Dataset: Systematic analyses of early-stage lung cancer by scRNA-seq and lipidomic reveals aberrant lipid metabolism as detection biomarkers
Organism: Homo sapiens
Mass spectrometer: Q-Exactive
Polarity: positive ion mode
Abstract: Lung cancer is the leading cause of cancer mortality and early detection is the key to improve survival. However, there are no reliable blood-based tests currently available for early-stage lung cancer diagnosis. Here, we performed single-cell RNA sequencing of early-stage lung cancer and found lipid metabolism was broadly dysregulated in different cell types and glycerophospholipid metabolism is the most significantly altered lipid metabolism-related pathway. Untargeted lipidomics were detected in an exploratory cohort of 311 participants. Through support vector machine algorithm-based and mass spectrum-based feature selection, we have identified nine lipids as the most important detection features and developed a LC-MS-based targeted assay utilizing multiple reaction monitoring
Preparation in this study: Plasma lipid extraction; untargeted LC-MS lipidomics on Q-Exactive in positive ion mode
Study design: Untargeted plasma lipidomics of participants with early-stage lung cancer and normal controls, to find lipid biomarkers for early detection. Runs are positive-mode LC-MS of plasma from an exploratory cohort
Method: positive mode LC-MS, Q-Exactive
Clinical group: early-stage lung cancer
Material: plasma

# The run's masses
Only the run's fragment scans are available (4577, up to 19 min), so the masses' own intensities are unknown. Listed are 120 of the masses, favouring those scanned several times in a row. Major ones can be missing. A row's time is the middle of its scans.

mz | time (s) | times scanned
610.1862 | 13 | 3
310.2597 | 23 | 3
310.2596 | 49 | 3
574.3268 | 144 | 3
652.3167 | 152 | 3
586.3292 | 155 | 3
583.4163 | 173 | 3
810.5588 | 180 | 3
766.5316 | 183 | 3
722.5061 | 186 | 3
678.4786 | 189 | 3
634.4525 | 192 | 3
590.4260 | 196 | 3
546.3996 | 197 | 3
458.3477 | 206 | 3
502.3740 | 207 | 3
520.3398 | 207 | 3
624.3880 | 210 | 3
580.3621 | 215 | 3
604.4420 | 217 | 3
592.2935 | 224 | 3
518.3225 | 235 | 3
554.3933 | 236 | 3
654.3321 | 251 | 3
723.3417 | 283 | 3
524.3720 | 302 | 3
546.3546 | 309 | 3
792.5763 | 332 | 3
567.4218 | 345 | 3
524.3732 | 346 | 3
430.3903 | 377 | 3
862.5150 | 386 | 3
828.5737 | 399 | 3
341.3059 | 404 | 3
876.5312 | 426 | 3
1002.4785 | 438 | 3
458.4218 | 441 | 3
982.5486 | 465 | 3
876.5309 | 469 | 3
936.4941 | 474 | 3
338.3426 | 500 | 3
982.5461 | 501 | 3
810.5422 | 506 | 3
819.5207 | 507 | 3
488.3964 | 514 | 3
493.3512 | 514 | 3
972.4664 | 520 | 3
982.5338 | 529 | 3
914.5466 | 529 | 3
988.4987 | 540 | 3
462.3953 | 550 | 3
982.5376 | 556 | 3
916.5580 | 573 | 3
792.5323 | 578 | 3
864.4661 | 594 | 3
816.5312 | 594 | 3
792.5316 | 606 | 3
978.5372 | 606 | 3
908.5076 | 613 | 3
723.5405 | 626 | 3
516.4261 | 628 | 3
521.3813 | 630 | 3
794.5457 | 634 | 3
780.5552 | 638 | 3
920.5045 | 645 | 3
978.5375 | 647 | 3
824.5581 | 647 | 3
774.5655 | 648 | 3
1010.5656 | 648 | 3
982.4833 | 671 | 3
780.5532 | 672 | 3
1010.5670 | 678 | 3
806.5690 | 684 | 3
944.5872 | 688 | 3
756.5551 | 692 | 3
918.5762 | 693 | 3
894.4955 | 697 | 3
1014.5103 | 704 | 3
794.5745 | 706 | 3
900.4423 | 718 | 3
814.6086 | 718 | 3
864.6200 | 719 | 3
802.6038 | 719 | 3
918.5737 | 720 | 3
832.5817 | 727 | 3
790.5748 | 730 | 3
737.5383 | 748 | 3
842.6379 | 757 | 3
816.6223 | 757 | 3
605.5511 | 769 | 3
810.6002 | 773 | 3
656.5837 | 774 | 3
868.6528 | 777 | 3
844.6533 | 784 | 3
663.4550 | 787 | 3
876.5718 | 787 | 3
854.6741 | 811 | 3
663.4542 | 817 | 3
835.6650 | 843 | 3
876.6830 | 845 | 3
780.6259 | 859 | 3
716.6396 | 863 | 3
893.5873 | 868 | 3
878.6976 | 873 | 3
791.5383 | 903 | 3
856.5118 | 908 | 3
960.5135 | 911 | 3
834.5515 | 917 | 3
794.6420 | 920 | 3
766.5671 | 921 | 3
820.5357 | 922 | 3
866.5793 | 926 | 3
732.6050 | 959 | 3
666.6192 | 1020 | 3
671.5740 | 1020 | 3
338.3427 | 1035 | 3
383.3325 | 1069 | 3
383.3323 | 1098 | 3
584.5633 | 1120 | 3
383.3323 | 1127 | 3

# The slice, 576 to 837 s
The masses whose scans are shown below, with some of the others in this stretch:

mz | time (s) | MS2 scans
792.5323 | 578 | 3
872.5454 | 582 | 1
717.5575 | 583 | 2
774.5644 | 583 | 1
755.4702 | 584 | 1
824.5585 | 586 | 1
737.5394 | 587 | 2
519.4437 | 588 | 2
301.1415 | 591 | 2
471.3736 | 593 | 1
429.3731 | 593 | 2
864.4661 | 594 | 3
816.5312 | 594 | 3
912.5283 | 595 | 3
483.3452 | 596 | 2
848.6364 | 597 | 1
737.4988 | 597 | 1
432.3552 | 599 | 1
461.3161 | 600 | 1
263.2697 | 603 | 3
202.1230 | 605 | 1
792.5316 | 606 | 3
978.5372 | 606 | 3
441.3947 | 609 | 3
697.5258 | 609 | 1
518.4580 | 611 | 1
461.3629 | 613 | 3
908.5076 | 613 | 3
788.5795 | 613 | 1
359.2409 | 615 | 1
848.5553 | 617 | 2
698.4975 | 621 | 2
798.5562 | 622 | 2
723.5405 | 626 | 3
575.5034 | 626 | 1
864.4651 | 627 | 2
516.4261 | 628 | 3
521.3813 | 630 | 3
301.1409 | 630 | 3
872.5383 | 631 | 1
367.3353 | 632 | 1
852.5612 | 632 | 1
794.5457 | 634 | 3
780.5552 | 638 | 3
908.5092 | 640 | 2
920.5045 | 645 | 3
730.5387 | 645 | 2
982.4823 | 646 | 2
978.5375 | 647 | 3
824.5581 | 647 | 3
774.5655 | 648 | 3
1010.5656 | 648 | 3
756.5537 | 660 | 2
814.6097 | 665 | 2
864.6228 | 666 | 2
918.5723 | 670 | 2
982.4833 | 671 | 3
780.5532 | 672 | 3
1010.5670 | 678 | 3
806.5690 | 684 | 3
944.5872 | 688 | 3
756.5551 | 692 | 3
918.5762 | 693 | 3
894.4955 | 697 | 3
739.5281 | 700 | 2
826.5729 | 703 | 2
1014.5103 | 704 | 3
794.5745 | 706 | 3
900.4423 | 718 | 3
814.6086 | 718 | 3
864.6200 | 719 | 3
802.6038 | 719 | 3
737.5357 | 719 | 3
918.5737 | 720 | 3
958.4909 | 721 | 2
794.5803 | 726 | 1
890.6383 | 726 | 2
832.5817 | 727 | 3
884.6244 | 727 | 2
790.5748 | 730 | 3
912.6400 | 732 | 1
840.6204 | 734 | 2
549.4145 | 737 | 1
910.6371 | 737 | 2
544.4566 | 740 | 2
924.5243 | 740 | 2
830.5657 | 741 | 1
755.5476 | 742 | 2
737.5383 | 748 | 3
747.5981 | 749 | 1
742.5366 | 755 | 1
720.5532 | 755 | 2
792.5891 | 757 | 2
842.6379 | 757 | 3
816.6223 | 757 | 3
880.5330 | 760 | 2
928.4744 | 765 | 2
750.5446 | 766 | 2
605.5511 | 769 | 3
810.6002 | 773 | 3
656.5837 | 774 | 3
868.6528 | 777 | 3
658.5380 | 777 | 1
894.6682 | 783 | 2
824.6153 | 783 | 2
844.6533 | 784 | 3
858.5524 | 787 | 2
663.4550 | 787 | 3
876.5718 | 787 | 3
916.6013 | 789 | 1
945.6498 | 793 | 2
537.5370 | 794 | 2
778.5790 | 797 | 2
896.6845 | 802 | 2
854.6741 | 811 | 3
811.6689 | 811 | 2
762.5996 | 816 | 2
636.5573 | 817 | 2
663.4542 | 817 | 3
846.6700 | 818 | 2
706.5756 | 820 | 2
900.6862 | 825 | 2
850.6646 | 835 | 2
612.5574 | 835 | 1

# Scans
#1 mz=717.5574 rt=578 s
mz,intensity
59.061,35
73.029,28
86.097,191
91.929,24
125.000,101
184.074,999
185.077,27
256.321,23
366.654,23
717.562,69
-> Ion formula probably C39H78N2O7P+.

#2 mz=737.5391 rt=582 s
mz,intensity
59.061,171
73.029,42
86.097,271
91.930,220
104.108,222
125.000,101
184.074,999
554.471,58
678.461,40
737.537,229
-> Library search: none. No confident formula. Low-mass fragments fit 104.108 C5H14NO+, 86.097 C5H12N+, 59.061 C2H7N2+. Commonly read as 104.108 (choline), though other structures fit.

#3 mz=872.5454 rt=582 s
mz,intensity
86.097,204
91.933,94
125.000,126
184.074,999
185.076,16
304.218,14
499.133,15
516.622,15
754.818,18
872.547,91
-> Ion formula probably C47H80NNaO10P+. Another ion of the same compound would help confirm this. Confidence 0.85.

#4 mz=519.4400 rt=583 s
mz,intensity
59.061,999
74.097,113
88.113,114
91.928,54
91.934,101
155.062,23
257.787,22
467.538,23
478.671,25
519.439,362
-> Ion formula C31H60NaO4+; adduct and structure open. Another ion of the same compound would help confirm this. Some main peaks are unassigned, so the spectrum may be mixed.

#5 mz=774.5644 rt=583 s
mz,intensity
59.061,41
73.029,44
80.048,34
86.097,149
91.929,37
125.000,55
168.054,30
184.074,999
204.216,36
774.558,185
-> Likely the lipid PC 34:2;O (C42H80NO9P, [M+H]+). Confidence 0.87.

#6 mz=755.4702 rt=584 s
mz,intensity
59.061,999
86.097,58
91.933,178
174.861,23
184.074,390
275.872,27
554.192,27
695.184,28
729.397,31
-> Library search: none. No confident formula. Low-mass fragments fit 86.097 C5H12N+, 59.061 C2H7N2+.

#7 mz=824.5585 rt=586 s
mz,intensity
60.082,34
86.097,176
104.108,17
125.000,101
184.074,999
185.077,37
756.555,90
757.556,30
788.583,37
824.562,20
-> Likely the lipid PC 36:2 (C44H84NO8P, [M+K]+). Another ion of the same compound would help confirm this. Confidence 0.76.

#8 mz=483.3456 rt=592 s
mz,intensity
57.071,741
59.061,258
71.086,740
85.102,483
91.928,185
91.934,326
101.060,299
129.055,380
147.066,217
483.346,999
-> Tentatively 2-O-(8-methylnonyl) 1-O-undecyl benzene-1,2-dicarboxylate, CCCCCCCCCCCOC(=O)c1ccccc1C(=O)OCCCCCCCC(C)C or a related isomer (C29H48O4, [M+Na]+). Another ion of the same compound would help confirm this. Confidence 0.51.

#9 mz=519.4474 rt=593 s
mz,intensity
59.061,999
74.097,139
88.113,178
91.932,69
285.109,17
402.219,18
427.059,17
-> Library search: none. No confident formula. Low-mass fragments fit 88.113 C5H14N+, 74.097 C4H12N+, 59.061 C2H7N2+.

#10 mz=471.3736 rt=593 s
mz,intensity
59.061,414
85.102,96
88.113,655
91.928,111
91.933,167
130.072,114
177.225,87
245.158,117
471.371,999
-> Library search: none. No confident formula. Low-mass fragments fit 88.113 C5H14N+, 85.102 C6H13+, 59.061 C2H7N2+.

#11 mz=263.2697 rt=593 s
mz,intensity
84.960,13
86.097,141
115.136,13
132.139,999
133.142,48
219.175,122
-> Ion formula probably C14H35N2O2+. Confidence 0.78.

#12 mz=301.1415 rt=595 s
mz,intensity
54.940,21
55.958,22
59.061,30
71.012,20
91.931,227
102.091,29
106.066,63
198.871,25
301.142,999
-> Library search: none. No confident formula. Low-mass fragments fit 106.066 C7H8N+, 59.061 C2H7N2+.

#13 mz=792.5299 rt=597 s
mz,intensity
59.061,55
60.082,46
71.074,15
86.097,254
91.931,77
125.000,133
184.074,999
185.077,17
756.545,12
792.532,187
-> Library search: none. No confident formula. Low-mass fragments fit 86.097 C5H12N+, 59.061 C2H7N2+.

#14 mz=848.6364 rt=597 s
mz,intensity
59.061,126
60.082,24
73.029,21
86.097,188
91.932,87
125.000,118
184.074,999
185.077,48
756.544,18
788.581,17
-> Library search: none. No confident formula. Low-mass fragments fit 86.097 C5H12N+, 59.061 C2H7N2+.

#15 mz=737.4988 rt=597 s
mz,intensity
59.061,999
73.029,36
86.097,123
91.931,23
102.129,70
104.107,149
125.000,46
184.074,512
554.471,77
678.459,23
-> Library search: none. No confident formula. Low-mass fragments fit 104.107 C5H14NO+, 102.129 C6H16N+, 86.097 C5H12N+, 59.061 C2H7N2+.

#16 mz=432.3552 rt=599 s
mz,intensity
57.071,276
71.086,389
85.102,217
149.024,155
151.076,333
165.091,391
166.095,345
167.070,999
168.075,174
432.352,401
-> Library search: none. No confident formula. Low-mass fragments fit 85.102 C6H13+, 71.086 C5H11+, 57.071 C4H9+.

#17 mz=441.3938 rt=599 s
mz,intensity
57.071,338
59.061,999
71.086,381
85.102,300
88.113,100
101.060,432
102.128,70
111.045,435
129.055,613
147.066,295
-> Likely formula C27H52O4 ([M+H]+, ion C27H53O4+). Confidence 0.90. Class: Fatty Acyls.
Candidates for C27H52O4 [M+H]+, with the chance of each: CCCCCCCCCCCCCOC(=O)CCCCC(=O)OCCCCCCCC (in silico) 0.14; none of these 0.86

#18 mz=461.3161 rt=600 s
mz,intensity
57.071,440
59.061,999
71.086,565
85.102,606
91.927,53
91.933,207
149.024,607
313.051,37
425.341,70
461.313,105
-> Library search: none. Candidate ion formulas, none certain: C22H45N4O4S+, score 0.10. Low-mass fragments fit 85.102 C6H13+, 71.086 C5H11+, 59.061 C2H7N2+, 57.071 C4H9+.

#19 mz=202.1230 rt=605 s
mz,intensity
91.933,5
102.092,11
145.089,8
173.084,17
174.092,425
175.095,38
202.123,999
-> [M+H]+ of C13H15NO; best candidate, uncertain: 6-ethoxy-2,4-dimethylquinoline, CCOc1ccc2nc(C)cc(C)c2c1. Confidence 0.66.
Candidates for C13H15NO [M+H]+, with the chance of each: 6-ethoxy-2,4-dimethylquinoline, CCOc1ccc2nc(C)cc(C)c2c1 0.66; none of these 0.34

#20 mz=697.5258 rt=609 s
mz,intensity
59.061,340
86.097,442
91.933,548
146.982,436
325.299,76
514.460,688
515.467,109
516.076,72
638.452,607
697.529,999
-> Likely formula C37H75N2O6P ([M+Na]+, ion C37H75N2NaO6P+). Confidence 0.89.

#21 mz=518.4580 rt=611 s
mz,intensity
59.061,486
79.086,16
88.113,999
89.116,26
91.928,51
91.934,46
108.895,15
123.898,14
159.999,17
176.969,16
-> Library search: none. No confident formula. Low-mass fragments fit 88.113 C5H14N+, 59.061 C2H7N2+.

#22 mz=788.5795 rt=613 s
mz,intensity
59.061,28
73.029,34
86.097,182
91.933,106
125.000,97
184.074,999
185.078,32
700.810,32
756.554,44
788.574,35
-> Ion formula probably C43H83NO9P+.

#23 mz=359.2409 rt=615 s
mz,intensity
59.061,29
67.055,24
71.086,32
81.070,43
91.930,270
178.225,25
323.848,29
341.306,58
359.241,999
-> Ion formula C17H36NaO6+; adduct and structure open. Another ion of the same compound would help confirm this.

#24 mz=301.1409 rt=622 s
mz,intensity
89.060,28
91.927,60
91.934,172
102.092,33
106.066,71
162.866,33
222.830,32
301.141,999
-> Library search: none. No confident formula. Low-mass fragments fit 106.066 C7H8N+, 89.060 C4H9O2+. Commonly read as 89.060 (polyethylene glycol unit), though other structures fit.

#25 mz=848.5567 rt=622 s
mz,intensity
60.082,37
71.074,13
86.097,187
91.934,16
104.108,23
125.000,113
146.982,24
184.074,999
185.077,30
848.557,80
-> Tentatively the lipid PC 38:4 (C46H84NO8P, [M+K]+). Another ion of the same compound would help confirm this. Confidence 0.64.

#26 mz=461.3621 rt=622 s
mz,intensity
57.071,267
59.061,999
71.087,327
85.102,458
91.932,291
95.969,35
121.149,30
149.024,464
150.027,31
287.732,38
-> Ion formula C29H49O4+; adduct and structure open. A better scan would help confirm this. Confidence 0.94.

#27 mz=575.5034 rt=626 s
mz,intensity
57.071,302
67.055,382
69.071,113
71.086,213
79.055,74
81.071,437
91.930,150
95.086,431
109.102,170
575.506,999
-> Likely formula C37H68O5 ([M+H-H2O]+, ion C37H67O4+). Confidence 0.88.

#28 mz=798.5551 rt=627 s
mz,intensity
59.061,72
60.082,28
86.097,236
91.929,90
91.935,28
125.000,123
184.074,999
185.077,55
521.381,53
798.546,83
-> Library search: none. No confident formula. Low-mass fragments fit 86.097 C5H12N+, 59.061 C2H7N2+.

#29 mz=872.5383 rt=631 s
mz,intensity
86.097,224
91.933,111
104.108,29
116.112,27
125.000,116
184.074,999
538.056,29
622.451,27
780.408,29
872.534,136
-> Ion formula probably C47H80NNaO10P+. Another ion of the same compound would help confirm this. Confidence 0.81.

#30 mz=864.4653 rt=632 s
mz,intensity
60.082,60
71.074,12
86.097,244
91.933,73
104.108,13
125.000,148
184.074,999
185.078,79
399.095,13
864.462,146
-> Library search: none. No confident formula. Low-mass fragments fit 86.097 C5H12N+, 60.082 C3H10N+.

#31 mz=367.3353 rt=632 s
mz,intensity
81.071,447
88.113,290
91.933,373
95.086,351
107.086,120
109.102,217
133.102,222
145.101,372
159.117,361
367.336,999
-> Ion formula C27H43+; adduct and structure open. Confidence 0.97.

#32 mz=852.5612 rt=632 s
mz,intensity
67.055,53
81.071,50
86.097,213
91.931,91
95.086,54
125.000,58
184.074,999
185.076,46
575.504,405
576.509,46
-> Ion formula probably C43H83NO13P+. Another ion of the same compound would help confirm this. Confidence 0.72.

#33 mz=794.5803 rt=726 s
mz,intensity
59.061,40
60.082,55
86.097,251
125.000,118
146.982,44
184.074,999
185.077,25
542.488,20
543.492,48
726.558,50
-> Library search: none. No confident formula. Low-mass fragments fit 86.097 C5H12N+, 60.082 C3H10N+.

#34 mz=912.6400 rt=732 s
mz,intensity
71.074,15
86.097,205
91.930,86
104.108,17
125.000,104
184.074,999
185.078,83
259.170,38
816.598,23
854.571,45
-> Likely the lipid PC 46:9 (C54H90NO8P, [M+H]+). Confidence 0.85.

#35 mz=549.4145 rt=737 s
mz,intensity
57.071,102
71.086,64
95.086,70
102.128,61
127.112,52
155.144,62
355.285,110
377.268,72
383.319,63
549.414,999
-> Likely formula C31H58O6 ([M+Na]+, ion C31H58NaO6+). Confidence 0.92. Class: Glycerolipids.

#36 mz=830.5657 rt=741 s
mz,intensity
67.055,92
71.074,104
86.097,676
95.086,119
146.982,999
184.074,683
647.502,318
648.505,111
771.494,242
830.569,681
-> Likely formula C46H82NO8P ([M+Na]+, ion C46H82NNaO8P+). Confidence 0.92.

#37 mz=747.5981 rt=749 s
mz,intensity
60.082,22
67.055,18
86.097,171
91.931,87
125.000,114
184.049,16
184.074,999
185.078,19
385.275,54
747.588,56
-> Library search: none. Candidate ion formulas, none certain: C41H84N2O7P+, score 0.17. Low-mass fragments fit 86.097 C5H12N+.

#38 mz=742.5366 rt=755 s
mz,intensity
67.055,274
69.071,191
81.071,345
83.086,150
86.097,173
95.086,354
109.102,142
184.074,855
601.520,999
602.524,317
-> Ion formula C39H78NNaO8P+; adduct and structure open. Confidence 0.93. Class: Glycerophospholipids. Another ion of the same compound would help confirm this.

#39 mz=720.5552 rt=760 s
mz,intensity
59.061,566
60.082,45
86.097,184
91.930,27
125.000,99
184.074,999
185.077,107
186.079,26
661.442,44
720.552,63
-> PC 31:0, C39H78NO8P, [M+H]+; phosphatidylcholine by its class-specific fragments.

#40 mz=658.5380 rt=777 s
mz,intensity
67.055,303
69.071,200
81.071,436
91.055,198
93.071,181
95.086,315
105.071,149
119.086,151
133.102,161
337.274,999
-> Ion formula C41H72NO5+; adduct and structure open. Confidence 1.00. Class: Glycerolipids.

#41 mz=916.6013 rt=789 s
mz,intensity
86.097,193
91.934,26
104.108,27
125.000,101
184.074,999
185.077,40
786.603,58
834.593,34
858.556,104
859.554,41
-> Ion formula probably C52H87NO10P+. Confidence 0.65.

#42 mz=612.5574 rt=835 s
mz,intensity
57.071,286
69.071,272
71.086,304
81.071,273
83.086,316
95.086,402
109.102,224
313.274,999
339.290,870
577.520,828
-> Lipid: DG 16:0_18:1 (C37H70O5, [M+NH4]+).

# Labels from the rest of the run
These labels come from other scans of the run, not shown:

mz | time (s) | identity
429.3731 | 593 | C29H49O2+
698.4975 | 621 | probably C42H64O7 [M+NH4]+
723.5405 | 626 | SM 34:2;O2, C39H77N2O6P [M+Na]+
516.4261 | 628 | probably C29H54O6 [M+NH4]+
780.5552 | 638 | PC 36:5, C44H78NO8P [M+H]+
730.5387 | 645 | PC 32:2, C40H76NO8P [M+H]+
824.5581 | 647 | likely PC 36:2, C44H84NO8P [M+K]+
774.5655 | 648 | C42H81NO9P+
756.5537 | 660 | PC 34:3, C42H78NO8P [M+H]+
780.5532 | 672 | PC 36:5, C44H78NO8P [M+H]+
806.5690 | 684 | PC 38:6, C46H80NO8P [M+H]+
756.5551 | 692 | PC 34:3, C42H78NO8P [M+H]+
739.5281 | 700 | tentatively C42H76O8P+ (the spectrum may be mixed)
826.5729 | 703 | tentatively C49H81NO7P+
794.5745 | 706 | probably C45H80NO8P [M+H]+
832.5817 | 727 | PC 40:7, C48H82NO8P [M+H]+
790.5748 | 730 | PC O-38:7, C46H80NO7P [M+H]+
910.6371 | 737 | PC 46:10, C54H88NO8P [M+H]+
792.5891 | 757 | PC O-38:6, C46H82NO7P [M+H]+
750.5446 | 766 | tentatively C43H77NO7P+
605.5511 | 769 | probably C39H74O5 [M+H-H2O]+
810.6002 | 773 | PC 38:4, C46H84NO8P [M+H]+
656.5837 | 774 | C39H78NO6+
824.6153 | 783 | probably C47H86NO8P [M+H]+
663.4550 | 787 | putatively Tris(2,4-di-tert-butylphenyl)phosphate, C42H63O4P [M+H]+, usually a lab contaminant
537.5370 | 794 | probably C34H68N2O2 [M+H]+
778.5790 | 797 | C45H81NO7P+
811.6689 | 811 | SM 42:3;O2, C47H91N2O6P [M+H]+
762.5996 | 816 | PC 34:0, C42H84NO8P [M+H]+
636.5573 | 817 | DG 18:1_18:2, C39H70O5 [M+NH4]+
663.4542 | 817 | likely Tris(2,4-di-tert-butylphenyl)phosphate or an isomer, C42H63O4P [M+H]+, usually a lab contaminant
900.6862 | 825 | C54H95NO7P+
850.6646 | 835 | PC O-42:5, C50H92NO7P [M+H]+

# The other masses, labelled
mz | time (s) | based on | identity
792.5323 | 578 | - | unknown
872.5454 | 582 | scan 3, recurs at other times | tentatively C47H80NNaO10P+ (perhaps background, or a peak's tail)
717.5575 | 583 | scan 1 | tentatively C39H78N2O7P+
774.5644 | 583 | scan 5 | likely PC 34:2;O, C42H80NO9P [M+H]+
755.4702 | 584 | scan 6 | unknown
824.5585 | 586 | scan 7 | likely PC 36:2, C44H84NO8P [M+K]+
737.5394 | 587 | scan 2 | unknown
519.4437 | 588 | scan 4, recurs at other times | probably C31H60NaO4+ (the spectrum may be mixed) (perhaps background, or a peak's tail)
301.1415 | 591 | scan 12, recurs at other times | unknown (perhaps background, or a peak's tail)
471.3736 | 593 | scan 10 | unknown
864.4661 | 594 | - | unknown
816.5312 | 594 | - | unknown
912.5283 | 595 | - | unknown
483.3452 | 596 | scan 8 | tentatively 2-O-(8-methylnonyl) 1-O-undecyl benzene-1,2-dicarboxylate or an isomer, C29H48O4 [M+Na]+, usually a lab contaminant
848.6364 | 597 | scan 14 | unknown
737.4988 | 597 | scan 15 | unknown
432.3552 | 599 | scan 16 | unknown
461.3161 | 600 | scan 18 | unknown
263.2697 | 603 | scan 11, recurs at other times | tentatively C14H35N2O2+ (perhaps background, or a peak's tail)
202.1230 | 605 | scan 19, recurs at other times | tentatively 6-ethoxy-2,4-dimethylquinoline, C13H15NO [M+H]+ (perhaps background, or a peak's tail)
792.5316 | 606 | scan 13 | unknown
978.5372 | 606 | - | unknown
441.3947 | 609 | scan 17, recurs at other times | probably C27H52O4 [M+H]+ (perhaps background, or a peak's tail)
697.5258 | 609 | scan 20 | probably C37H75N2O6P [M+Na]+
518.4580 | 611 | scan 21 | unknown
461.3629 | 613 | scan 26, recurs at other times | probably C29H49O4+ (perhaps background, or a peak's tail)
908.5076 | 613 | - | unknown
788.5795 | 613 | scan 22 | tentatively C43H83NO9P+
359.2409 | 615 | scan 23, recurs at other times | probably C17H36NaO6+ (perhaps background, or a peak's tail)
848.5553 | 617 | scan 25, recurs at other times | tentatively PC 38:4, C46H84NO8P [M+K]+ (perhaps background, or a peak's tail)
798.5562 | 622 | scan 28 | unknown
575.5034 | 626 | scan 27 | probably C37H68O5 [M+H-H2O]+
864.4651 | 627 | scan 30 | unknown
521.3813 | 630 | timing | probably [M+Na]+ of the molecule that gives 516.4261 (C29H54O6)
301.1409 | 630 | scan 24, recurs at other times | unknown (perhaps background, or a peak's tail)
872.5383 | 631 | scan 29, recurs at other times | tentatively C47H80NNaO10P+ (perhaps background, or a peak's tail)
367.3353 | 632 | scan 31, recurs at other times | C27H43+ (perhaps background, or a peak's tail)
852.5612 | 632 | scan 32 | tentatively C43H83NO13P+
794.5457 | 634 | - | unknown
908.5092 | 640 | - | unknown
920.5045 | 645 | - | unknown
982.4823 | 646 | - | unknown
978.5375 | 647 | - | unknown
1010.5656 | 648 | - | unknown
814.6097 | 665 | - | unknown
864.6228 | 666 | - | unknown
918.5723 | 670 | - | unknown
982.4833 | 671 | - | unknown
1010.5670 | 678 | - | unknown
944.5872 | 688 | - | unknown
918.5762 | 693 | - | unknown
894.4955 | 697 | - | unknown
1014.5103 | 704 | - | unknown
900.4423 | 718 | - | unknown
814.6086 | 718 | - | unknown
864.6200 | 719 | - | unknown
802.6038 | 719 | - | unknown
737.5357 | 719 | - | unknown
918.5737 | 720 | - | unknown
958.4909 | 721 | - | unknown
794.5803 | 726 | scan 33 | unknown
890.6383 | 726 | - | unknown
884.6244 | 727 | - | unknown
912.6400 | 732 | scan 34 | likely PC 46:9, C54H90NO8P [M+H]+
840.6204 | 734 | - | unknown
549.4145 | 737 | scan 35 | probably C31H58O6 [M+Na]+
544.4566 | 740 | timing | probably [M+NH4]+ of the molecule that gives 549.4145 (C31H58O6)
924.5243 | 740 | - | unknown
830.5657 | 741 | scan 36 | probably C46H82NO8P [M+Na]+
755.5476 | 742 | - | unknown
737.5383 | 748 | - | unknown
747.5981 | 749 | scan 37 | unknown
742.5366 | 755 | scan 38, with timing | probably [M+Na]+ of the molecule that gives 720.5532 (PC 31:0)
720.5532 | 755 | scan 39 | PC 31:0, C39H78NO8P [M+H]+
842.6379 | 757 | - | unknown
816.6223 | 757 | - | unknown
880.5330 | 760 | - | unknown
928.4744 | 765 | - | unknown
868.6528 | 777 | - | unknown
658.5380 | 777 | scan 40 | C41H72NO5+
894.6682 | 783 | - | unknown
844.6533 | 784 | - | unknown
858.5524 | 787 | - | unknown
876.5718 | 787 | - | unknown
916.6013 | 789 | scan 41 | tentatively C52H87NO10P+
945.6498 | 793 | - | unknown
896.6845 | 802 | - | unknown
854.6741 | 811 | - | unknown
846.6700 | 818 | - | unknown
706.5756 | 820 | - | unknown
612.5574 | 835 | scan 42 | DG 16:0_18:1, C37H70O5 [M+NH4]+

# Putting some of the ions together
- At 628 s, 2 masses probably come from one molecule, C29H54O6: 516.4261 [M+NH4]+ and 521.3813 [M+Na]+.
- At 737 s, 2 masses probably come from one molecule, C31H58O6: 549.4145 [M+Na]+ and 544.4566 [M+NH4]+.
- At 755 s, 2 masses probably come from one molecule, PC 31:0 (C39H78NO8P): 720.5532 [M+H]+ and 742.5366 [M+Na]+.